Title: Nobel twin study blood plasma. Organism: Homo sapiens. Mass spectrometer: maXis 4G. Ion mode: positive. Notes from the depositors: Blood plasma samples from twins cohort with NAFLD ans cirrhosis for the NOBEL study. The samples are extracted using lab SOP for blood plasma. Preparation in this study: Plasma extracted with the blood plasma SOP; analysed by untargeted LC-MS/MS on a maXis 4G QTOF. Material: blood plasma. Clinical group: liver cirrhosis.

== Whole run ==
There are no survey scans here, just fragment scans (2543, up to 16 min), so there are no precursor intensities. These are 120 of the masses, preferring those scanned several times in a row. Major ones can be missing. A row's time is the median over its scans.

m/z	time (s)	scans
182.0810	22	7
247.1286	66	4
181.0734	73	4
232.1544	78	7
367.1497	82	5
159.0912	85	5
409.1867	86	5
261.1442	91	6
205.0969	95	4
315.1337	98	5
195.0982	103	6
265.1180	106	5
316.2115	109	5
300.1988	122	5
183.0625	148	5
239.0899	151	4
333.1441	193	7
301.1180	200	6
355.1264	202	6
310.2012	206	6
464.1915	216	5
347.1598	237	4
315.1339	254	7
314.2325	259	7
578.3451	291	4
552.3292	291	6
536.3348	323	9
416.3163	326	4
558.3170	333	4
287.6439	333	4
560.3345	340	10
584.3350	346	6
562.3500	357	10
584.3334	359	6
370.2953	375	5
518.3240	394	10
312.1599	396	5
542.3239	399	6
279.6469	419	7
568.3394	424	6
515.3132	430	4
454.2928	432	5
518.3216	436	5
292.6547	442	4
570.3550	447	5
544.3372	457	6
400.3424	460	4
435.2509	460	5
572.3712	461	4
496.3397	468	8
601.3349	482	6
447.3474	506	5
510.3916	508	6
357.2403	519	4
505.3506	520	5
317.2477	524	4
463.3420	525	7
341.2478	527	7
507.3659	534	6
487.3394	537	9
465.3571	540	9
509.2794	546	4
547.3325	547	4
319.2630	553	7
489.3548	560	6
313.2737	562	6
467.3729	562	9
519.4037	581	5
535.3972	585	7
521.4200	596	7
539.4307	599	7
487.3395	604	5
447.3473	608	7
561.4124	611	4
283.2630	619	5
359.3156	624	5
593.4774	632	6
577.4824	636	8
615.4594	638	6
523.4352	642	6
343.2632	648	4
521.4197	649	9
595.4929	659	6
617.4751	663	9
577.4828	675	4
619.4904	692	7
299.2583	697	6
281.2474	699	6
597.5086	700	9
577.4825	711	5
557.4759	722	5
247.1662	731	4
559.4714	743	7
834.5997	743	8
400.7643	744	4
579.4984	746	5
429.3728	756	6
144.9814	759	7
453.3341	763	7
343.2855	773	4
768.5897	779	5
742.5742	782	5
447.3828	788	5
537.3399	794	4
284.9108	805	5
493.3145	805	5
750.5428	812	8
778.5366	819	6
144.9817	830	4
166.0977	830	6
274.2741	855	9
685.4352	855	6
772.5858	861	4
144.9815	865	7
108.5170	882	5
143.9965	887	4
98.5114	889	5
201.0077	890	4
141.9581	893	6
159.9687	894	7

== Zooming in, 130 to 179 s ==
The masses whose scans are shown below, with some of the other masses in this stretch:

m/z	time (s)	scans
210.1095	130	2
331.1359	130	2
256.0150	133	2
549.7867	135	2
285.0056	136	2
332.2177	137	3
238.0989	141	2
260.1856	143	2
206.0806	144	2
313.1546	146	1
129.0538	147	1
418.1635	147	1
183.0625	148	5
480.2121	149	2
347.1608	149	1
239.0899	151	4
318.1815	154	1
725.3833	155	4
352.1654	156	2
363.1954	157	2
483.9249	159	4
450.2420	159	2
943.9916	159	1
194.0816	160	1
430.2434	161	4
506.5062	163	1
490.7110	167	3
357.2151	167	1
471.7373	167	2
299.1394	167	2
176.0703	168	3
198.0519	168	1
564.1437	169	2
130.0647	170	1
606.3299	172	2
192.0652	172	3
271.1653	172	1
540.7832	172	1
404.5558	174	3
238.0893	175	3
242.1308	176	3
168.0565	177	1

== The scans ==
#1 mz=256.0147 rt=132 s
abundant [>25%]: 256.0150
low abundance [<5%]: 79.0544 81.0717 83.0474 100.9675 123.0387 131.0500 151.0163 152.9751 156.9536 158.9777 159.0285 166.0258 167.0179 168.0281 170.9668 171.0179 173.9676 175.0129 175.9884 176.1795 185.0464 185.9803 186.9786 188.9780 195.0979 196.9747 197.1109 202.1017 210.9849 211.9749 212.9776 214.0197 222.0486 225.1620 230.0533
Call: Tentative composition C9H8Cl2N5+.

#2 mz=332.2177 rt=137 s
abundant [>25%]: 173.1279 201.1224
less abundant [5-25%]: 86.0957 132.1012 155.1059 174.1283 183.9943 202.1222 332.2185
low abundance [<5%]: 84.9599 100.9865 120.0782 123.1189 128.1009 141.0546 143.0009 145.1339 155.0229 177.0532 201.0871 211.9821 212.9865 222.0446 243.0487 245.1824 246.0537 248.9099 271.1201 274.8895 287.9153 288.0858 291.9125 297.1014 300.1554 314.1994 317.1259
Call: Likely formula C15H29N3O5 ([M+H]+, ion C15H30N3O5+). Class: Carboxylic acids and derivatives.
Ranked candidates for C15H29N3O5 [M+H]+: Ser-Leu-Leu, CC(C)CC(NC(=O)C(CC(C)C)NC(=O)C(N)CO)C(=O)O (0.23); Ser-Leu-Ile, CCC(C)C(NC(=O)C(CC(C)C)NC(=O)C(N)CO)C(=O)O (0.09); Ser-Ile-Leu, CCC(C)C(NC(=O)C(N)CO)C(=O)NC(CC(C)C)C(=O)O (0.07); Ser-Ile-Ile, CCC(C)C(NC(=O)C(NC(=O)C(N)CO)C(C)CC)C(=O)O (0.05); none of these (0.56)
Assigned peaks: 332.2185 = C15H30N3O5+ (precursor); 202.1222 = C13H16NO+; 201.1224 = C9H17N2O3+ (C6H13NO2 lost); 173.1279 = C8H17N2O2+ (C7H13NO3 lost); 155.1059 = C9H15O2+ (C6H15N3O3 lost); 132.1012 = C6H14NO2+; 86.0957 = C5H12N+

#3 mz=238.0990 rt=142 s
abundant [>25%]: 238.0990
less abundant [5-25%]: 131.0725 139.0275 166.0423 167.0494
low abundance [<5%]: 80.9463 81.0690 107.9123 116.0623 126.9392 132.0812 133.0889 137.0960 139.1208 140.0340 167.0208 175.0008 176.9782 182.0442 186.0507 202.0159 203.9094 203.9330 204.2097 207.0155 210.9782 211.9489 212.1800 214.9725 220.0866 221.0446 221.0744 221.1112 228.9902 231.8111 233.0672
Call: Tentative composition C13H17ClNO+.

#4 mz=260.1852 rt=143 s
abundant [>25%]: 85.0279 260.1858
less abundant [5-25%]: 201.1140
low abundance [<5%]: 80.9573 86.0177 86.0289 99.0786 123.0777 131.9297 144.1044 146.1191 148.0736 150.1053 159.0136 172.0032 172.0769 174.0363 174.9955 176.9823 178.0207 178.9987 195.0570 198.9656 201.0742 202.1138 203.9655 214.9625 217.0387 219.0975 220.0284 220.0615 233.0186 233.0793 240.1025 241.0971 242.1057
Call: The ion is C13H26NO4+. Class: Fatty Acyls.
Assigned peaks: 260.1858 = C13H26NO4+ (precursor); 85.0279 = C4H5O2+ (C9H21NO2 lost)

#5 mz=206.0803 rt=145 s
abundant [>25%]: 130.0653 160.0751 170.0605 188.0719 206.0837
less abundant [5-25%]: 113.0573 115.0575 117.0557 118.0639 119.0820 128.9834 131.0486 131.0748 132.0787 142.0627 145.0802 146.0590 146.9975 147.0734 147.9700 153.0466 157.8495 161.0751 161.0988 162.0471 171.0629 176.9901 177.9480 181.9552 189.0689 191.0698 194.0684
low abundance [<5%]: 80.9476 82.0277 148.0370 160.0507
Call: Precursor loses CH2O2 to 160.0751, C2H4O2 to 146.0590, C2H2O3 to 132.0787, C2H5NO2 to 131.0486. By mass alone: 130.0653 C9H8N+. Formula: undetermined. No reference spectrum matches.

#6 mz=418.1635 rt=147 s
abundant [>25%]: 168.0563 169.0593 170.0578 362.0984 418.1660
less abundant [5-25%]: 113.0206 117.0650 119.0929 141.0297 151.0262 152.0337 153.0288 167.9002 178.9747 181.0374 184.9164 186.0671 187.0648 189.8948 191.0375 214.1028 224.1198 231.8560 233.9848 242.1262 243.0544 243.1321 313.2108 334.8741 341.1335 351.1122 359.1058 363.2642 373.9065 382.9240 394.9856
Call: By mass alone: 153.0288 C6H5N2O3+, 117.0650 C4H9N2O2+. Formula: undetermined. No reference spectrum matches.

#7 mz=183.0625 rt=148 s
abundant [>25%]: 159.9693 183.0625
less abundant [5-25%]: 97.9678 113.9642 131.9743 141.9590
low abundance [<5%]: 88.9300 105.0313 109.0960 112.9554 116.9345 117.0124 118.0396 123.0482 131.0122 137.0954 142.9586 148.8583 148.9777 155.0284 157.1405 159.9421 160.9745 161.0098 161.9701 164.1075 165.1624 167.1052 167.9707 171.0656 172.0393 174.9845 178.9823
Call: Reads as inorganic or metal-containing ion.

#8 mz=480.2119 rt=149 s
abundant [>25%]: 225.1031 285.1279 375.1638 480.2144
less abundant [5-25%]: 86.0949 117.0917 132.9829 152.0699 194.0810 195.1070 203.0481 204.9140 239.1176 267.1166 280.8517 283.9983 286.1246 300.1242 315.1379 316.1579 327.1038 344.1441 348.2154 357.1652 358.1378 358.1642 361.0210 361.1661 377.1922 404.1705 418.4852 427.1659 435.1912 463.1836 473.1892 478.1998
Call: Precursor loses NH3 to 463.1836. By mass alone: 152.0699 C8H10NO2+. Formula: undetermined. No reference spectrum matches.

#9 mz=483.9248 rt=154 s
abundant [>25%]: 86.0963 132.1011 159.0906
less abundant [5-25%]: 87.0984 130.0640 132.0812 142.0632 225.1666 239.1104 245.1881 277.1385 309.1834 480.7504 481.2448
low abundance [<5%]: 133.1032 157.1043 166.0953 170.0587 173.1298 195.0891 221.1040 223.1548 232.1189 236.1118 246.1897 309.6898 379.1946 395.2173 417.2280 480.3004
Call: By mass alone: 159.0906 C10H11N2+, 130.0640 C9H8N+, 86.0963 C5H12N+. Formula: undetermined. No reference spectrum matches.

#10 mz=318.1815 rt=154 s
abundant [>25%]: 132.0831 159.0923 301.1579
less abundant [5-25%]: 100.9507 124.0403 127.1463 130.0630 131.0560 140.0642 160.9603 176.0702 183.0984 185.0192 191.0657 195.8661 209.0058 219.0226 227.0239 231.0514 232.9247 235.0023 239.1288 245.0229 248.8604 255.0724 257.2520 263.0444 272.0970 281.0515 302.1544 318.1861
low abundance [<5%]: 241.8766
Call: Likely formula C17H23N3O3 ([M+H]+, ion C17H24N3O3+).

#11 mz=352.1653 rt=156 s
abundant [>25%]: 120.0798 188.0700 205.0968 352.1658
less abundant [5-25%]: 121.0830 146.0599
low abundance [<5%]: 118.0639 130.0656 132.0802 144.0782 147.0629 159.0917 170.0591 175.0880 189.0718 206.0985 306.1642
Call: [M+H]+, C20H21N3O3, NC(Cc1ccccc1)C(=O)NC(Cc1c[nH]c2ccccc12)C(=O)O, H-phe-trp-oh [level 2]. (Organic acids and derivatives > Carboxylic acids and derivatives).
Assigned peaks: 352.1658 = C20H22N3O3+ (precursor); 205.0968 = C11H13N2O2+ (*NC(Cc1c[nH]c2ccccc12)C(=O)O); 188.0700 = C11H10NO2+ (*C(Cc1c[nH]c2ccccc12)C(=O)O); 159.0917 = C10H11N2+ tryptophan immonium; 146.0599 = C9H8NO+; 130.0656 = C9H8N+ indolylmethyl (quinolinium); 120.0798 = C8H10N+ phenylalanine immonium

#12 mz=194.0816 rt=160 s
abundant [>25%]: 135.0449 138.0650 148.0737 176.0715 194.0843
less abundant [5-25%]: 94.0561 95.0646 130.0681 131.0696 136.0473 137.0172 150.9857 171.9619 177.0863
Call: Tentative composition C10H12NO3+.

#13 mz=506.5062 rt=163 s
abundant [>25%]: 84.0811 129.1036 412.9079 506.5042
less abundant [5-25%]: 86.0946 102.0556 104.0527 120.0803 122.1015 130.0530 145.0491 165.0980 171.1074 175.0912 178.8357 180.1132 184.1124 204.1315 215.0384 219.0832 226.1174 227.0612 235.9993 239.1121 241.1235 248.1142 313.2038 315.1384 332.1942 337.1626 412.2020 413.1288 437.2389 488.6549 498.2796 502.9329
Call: By mass alone: 145.0491 C6H9O4+, 120.0803 C8H10N+, 84.0811 C5H10N+. Formula: undetermined. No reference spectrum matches.

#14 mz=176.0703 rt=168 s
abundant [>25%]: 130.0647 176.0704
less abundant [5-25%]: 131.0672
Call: Likely formula C10H9NO2 ([M+H]+, ion C10H10NO2+).
Ranked candidates for C10H9NO2 [M+H]+: Indole-3-acetic acid, O=C(O)Cc1c[nH]c2ccccc12 (0.49); none of these (0.51)
Assigned peaks: 176.0704 = C10H10NO2+ (precursor); 130.0647 = C9H8N+ (CH2O2 lost)

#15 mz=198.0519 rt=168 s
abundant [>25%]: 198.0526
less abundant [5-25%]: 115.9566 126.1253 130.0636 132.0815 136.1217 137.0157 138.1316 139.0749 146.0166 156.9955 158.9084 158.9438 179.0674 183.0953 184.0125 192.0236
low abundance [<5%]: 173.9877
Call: Appears at about the same time as scan 14, and together they fit one molecule, C10H9NO2, as [M+H]+ there and [M+Na]+ here. The ion is then C10H9NNaO2+.

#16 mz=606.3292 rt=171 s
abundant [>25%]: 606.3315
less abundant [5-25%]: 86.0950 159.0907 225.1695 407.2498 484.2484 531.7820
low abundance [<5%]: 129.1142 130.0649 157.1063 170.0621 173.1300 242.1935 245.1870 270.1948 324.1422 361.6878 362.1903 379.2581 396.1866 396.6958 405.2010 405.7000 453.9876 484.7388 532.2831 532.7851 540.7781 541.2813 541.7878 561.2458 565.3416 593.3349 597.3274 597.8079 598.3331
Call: By mass alone: 159.0907 C10H11N2+, 130.0649 C9H8N+. Formula: undetermined. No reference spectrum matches.

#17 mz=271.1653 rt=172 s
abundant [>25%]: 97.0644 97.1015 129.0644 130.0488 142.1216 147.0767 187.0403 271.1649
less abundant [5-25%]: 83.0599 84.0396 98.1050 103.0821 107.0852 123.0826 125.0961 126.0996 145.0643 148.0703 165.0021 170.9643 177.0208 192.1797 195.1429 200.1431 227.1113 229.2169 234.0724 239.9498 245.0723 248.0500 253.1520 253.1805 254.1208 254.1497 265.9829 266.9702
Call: Likely formula C13H22N2O4 ([M+H]+, ion C13H23N2O4+). Class: Carboxylic acids and derivatives.
Assigned peaks: 271.1649 = C13H23N2O4+ (precursor); 147.0767 = C5H11N2O3+ (C8H12O lost); 145.0643 = C10H9O+; 142.1216 = C8H16NO+ (C5H7NO3 lost); 130.0488 = C5H8NO3+ (C8H15NO lost); 129.0644 = C5H9N2O2+ (C8H14O2 lost); 125.0961 = C8H13O+ (C5H10N2O3 lost); 107.0852 = C8H11+ (C5H12N2O4 lost); 97.1015 = C7H13+ (C6H10N2O4 lost); 97.0644 = C6H9O+ (C7H14N2O3 lost); 83.0599 = C4H7N2+ (C9H16O4 lost)

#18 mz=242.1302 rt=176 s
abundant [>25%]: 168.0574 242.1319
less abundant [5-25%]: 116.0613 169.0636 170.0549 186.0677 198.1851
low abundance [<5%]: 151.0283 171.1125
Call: Precursor loses C4H8 to 186.0677. Formula: undetermined. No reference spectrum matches.

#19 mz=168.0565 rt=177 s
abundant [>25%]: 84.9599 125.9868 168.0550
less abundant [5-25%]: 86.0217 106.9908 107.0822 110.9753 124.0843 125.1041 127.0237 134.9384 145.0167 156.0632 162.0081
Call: Tentative composition C9H11ClN+. A better scan would help confirm this. Some main peaks are unassigned, so the spectrum may be mixed.

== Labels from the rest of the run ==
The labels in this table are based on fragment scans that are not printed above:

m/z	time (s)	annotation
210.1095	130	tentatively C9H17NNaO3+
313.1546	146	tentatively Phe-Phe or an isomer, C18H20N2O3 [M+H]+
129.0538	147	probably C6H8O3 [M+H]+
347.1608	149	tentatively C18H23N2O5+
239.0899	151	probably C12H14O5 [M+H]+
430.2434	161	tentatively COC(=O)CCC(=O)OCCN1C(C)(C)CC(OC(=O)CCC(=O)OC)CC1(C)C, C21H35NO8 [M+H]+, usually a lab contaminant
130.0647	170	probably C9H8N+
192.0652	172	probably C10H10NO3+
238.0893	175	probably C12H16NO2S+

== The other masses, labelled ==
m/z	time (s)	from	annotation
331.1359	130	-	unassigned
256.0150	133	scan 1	tentatively C9H8Cl2N5+
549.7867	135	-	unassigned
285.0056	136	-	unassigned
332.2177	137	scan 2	probably C15H29N3O5 [M+H]+
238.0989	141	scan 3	tentatively C13H17ClNO+
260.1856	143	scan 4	C13H26NO4+
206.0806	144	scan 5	unassigned
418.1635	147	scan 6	unassigned
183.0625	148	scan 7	probably an inorganic or metal-containing ion
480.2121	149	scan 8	unassigned
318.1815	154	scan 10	probably C17H23N3O3 [M+H]+
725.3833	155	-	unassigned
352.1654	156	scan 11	putatively H-phe-trp-oh, C20H21N3O3 [M+H]+
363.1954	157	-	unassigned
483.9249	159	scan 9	unassigned
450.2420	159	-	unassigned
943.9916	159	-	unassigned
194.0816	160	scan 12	tentatively C10H12NO3+
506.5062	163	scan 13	unassigned
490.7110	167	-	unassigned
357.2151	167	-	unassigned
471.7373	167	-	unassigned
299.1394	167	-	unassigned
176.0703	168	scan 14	probably C10H9NO2 [M+H]+
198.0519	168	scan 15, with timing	probably [M+Na]+ of the molecule that gives 176.0703 (C10H9NO2)
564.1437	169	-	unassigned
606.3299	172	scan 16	unassigned
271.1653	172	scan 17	probably C13H22N2O4 [M+H]+
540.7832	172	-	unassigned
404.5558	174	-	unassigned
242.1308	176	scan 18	unassigned
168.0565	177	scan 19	tentatively C9H11ClN+ (the spectrum may be mixed)

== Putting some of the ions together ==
- At 168 s, 2 masses probably come from one molecule, C10H9NO2: 176.0703 [M+H]+ and 198.0519 [M+Na]+.